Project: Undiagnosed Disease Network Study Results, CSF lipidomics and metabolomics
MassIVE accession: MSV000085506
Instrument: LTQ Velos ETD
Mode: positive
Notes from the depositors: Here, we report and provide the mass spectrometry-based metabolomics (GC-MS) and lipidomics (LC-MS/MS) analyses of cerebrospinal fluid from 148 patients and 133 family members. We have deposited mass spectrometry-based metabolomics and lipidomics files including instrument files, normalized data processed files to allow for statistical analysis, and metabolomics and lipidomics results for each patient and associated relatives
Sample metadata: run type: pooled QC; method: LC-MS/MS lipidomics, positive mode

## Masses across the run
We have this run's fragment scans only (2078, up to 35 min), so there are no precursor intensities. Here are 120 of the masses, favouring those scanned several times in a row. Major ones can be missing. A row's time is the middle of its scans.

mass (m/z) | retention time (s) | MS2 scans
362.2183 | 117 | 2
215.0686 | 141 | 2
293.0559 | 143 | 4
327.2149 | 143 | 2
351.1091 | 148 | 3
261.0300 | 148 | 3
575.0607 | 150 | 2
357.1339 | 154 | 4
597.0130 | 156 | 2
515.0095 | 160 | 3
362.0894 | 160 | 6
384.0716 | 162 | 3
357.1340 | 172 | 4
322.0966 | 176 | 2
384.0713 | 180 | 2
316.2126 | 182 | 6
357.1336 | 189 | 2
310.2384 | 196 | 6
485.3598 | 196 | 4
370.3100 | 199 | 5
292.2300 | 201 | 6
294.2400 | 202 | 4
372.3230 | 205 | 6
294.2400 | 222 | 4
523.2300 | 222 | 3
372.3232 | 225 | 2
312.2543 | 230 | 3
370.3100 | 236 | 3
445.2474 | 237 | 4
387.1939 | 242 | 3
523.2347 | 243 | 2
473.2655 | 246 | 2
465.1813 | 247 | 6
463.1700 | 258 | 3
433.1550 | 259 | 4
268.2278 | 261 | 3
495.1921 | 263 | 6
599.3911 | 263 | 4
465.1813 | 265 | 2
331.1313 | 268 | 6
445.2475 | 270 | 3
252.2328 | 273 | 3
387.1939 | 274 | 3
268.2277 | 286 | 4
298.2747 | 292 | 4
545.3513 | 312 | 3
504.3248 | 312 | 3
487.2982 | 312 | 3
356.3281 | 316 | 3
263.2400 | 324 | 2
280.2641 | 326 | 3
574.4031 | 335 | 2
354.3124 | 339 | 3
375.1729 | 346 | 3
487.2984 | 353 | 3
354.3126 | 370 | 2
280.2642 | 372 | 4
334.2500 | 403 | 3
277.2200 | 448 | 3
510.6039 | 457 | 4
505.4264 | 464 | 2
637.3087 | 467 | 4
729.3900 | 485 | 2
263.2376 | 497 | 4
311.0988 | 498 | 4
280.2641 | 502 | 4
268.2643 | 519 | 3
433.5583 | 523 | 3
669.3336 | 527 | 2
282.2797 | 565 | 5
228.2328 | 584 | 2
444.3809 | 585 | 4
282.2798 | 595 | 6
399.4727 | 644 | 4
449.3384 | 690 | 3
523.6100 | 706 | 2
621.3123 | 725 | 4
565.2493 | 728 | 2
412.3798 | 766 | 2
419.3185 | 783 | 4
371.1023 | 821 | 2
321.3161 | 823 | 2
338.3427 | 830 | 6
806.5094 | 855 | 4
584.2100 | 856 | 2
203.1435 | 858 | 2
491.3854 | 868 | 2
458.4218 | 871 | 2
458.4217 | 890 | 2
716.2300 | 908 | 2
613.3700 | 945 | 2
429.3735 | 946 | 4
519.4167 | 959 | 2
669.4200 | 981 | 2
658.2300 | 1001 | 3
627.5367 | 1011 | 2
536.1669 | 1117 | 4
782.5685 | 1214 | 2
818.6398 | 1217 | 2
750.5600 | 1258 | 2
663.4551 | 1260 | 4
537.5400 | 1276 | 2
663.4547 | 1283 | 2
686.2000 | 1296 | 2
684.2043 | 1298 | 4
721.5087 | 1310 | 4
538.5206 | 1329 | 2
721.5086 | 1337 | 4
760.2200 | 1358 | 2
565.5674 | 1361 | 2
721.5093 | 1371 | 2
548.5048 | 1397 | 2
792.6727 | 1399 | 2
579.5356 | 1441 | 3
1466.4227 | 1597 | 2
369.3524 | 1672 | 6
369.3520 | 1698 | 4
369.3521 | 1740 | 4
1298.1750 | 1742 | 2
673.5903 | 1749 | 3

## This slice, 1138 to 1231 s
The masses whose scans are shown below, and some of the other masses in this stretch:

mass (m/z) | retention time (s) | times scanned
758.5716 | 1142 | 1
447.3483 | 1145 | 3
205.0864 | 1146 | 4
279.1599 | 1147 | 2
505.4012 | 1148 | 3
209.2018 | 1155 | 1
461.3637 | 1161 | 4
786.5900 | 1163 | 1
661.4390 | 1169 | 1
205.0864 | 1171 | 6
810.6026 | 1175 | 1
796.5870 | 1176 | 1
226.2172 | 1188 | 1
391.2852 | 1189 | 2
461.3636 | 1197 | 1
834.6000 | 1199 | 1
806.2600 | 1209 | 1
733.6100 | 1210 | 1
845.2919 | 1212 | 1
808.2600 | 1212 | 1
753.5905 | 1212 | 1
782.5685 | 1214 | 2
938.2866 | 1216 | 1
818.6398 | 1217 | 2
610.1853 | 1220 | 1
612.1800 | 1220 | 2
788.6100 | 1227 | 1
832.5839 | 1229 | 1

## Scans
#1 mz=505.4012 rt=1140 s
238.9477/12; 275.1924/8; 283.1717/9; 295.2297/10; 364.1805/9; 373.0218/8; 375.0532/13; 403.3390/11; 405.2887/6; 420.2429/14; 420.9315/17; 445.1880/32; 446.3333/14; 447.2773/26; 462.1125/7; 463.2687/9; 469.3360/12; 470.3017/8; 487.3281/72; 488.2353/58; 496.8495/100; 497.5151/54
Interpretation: Ion formula probably C30H53N2O4+. This scan alone may not settle the call. Some main peaks are unassigned, so the spectrum may be mixed.

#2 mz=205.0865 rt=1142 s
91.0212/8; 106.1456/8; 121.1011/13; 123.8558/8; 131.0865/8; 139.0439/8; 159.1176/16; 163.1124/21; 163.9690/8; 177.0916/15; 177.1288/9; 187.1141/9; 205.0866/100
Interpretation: Ion formula probably C12H13O3+. This scan alone may not settle the call.

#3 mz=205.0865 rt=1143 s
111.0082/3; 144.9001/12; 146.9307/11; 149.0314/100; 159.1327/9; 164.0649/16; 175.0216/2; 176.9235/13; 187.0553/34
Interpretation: Ion formula probably C12H13O3+. This scan alone may not settle the call. Some main peaks are unassigned, so the spectrum may be mixed.

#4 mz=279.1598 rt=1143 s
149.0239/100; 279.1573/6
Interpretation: C16H23O4+; most likely C16H22O4 as [M+H]+. No structure assigned. Likely class: Benzene and substituted derivatives.
Assigned peaks:
- 149.0239 C8H5O3+ loss of C8H18O
- 279.1573 C16H23O4+ (precursor)

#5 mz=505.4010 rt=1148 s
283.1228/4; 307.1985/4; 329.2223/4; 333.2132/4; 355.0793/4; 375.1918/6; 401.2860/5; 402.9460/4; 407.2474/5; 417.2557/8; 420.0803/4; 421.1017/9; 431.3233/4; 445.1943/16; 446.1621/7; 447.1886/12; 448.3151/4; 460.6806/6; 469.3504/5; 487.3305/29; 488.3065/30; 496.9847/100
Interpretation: Ion formula probably C30H53N2O4+. This scan alone may not settle the call. Some main peaks are unassigned, so the spectrum may be mixed.

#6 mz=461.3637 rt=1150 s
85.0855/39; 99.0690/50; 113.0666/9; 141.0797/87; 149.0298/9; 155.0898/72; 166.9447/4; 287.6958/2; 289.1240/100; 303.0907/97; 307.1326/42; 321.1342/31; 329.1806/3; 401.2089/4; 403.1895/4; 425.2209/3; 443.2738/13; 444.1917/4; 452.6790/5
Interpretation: Ion formula probably C29H49O4+. This scan alone may not settle the call. Some main peaks are unassigned, so the spectrum may be mixed.

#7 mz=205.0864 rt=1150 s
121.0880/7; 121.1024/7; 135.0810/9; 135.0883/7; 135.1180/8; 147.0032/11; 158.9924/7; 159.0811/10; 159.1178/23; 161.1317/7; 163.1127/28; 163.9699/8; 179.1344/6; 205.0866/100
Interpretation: Ion formula probably C12H13O3+. This scan alone may not settle the call.

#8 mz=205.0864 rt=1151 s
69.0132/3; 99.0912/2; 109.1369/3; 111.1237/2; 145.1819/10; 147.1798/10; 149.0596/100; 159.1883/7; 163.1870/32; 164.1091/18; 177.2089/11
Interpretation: Ion formula probably C12H13O3+.
Assigned peaks:
- 149.0596 C9H9O2+ loss of C3H4O

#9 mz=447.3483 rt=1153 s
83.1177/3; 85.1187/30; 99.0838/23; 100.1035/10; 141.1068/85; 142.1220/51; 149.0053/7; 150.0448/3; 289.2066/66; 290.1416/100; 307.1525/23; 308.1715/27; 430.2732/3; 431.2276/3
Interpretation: Ion formula probably C28H47O4+. This scan alone may not settle the call. Some main peaks are unassigned, so the spectrum may be mixed.

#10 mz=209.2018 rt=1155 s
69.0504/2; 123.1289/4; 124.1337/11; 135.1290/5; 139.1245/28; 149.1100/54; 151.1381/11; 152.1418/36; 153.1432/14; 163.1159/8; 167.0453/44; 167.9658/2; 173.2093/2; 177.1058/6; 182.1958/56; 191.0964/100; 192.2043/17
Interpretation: Ion formula C13H25N2+; adduct and structure open. This scan alone may not settle the call.

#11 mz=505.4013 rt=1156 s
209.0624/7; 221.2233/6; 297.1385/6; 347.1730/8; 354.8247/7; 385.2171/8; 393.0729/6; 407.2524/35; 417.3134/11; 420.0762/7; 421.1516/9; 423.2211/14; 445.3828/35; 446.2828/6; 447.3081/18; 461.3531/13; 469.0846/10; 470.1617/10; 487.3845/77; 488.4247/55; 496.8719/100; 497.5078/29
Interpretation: Ion formula probably C30H53N2O4+. This scan alone may not settle the call.

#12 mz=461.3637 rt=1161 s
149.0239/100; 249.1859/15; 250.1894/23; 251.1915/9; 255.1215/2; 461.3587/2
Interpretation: C29H49O4+; most likely C29H48O4 as [M+H]+. No structure assigned. Likely class: Benzene and substituted derivatives.
Assigned peaks:
- 149.0239 C8H5O3+
- 249.1859 C16H25O2+
- 461.3587 C29H49O4+ (precursor)

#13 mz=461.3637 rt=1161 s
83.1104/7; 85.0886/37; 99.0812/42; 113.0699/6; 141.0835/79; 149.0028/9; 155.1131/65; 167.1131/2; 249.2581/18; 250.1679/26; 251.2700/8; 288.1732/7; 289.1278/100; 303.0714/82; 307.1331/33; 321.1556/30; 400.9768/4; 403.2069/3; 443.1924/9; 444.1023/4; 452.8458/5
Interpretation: Ion formula C29H49O4+; adduct and structure open. This scan alone may not settle the call. Some main peaks are unassigned, so the spectrum may be mixed.

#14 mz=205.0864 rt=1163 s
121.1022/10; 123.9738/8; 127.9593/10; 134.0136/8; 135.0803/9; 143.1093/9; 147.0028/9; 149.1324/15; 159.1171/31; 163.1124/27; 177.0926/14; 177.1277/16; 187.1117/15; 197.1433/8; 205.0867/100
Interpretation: Ion formula probably C12H13O3+. This scan alone may not settle the call.

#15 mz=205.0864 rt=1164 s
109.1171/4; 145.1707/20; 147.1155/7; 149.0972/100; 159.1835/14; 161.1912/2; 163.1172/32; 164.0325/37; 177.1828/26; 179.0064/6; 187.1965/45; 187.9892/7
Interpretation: Ion formula probably C12H13O3+. This scan alone may not settle the call. Some main peaks are unassigned, so the spectrum may be mixed.

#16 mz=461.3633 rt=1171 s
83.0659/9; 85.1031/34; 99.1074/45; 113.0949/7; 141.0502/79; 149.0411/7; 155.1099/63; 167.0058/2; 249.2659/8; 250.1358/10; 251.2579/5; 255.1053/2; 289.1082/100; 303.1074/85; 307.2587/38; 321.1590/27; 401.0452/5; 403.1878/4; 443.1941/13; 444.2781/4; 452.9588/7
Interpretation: Ion formula probably C29H49O4+. This scan alone may not settle the call. Some main peaks are unassigned, so the spectrum may be mixed.

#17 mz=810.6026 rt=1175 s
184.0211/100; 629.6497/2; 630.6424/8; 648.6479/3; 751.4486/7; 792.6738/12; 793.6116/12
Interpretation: Ion formula probably C46H85NO8P+.

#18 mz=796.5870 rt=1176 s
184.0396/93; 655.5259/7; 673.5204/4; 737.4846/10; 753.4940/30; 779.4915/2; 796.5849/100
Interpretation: Ion formula probably C45H83NO8P+.
Assigned peaks:
- 184.0396 C11H6NO2+
- 673.5204 C38H74O7P+ loss of C7H9NO
- 796.5849 C45H83NO8P+ (precursor)

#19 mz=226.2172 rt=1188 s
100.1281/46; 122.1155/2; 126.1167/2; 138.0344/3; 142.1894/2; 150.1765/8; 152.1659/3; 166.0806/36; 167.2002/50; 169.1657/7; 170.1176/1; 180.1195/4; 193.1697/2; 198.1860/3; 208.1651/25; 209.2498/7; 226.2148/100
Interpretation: Ion formula probably C14H28NO+. This scan alone may not settle the call. Some main peaks are unassigned, so the spectrum may be mixed.

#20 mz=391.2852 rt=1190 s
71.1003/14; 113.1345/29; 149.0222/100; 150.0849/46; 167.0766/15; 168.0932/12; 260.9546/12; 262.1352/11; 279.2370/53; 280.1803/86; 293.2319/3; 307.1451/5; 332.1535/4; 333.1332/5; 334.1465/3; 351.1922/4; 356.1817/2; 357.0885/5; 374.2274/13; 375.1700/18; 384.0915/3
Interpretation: Ion formula probably C24H39O4+. Some main peaks are unassigned, so the spectrum may be mixed.

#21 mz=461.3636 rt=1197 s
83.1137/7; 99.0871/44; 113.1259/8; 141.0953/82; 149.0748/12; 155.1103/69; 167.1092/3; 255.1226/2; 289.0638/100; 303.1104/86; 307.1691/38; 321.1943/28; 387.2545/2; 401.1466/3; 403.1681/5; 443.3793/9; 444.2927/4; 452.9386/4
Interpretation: Ion formula probably C29H49O4+. This scan alone may not settle the call. Some main peaks are unassigned, so the spectrum may be mixed.

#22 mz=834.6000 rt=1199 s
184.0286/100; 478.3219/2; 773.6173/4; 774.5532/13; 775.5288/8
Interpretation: Ion formula probably C48H85NO8P+. This scan alone may not settle the call.
Assigned peaks:
- 775.5288 C45H76O8P+ loss of C3H9N

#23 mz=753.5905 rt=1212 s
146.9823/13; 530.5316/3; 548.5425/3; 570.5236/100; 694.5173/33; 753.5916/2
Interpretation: Likely the lipid SM 36:1;O2 (C41H83N2O6P, [M+Na]+).
Assigned peaks:
- 146.9823 C2H5NaO4P+
- 694.5173 C38H74NNaO6P+ loss of C3H9N
- 753.5916 C41H83N2NaO6P+ (precursor)

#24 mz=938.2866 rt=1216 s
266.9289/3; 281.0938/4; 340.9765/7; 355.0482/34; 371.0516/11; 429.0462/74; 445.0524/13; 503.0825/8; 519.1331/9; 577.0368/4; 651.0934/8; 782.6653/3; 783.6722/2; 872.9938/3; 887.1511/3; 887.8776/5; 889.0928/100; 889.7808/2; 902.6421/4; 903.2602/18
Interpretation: Reads as siloxane background ion. This scan alone may not settle the call.

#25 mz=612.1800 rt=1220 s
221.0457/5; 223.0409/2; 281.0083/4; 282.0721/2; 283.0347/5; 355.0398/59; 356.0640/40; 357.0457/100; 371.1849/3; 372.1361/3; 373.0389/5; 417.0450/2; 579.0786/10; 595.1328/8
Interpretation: Reads as siloxane background ion. This scan alone may not settle the call.

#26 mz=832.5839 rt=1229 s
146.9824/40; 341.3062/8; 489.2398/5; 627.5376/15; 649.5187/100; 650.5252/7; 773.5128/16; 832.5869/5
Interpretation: Tentatively the lipid PC 38:4 (C46H84NO8P, [M+Na]+).
Assigned peaks:
- 146.9824 C2H5NaO4P+
- 341.3062 C21H41O3+
- 489.2398 C25H39NaO6P+
- 773.5128 C43H75NaO8P+ loss of C3H9N
- 832.5869 C46H84NNaO8P+ (precursor)

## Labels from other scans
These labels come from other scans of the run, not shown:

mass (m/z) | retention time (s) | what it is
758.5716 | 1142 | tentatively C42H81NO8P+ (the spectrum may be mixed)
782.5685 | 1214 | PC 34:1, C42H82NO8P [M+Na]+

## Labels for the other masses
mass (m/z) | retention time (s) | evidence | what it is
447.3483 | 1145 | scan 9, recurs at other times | tentatively C28H47O4+ (the spectrum may be mixed) (perhaps background, or a peak's tail)
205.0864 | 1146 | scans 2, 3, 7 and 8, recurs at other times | tentatively C12H13O3+ (perhaps background, or a peak's tail)
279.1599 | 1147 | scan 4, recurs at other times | probably C16H22O4 [M+H]+ (perhaps background, or a peak's tail)
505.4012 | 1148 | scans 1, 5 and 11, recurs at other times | tentatively C30H53N2O4+ (the spectrum may be mixed) (perhaps background, or a peak's tail)
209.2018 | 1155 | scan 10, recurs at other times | probably C13H25N2+ (perhaps background, or a peak's tail)
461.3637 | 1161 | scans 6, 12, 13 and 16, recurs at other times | probably C29H48O4 [M+H]+ (perhaps background, or a peak's tail)
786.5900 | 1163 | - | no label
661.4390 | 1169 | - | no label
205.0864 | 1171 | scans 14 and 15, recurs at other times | tentatively C12H13O3+ (perhaps background, or a peak's tail)
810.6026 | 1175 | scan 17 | tentatively C46H85NO8P+
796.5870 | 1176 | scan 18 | tentatively C45H83NO8P+
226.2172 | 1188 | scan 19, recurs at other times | tentatively C14H28NO+ (the spectrum may be mixed) (perhaps background, or a peak's tail)
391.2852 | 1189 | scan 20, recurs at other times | tentatively C24H39O4+ (the spectrum may be mixed) (perhaps background, or a peak's tail)
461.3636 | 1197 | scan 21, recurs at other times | tentatively C29H49O4+ (the spectrum may be mixed) (perhaps background, or a peak's tail)
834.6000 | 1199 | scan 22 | tentatively C48H85NO8P+
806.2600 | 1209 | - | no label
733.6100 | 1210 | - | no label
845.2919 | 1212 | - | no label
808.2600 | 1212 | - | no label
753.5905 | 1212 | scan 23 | likely SM 36:1;O2, C41H83N2O6P [M+Na]+
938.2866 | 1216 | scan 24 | probably a siloxane background ion
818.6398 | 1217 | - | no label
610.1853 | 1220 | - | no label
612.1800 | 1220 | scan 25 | probably a siloxane background ion
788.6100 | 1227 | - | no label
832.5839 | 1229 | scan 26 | tentatively PC 38:4, C46H84NO8P [M+Na]+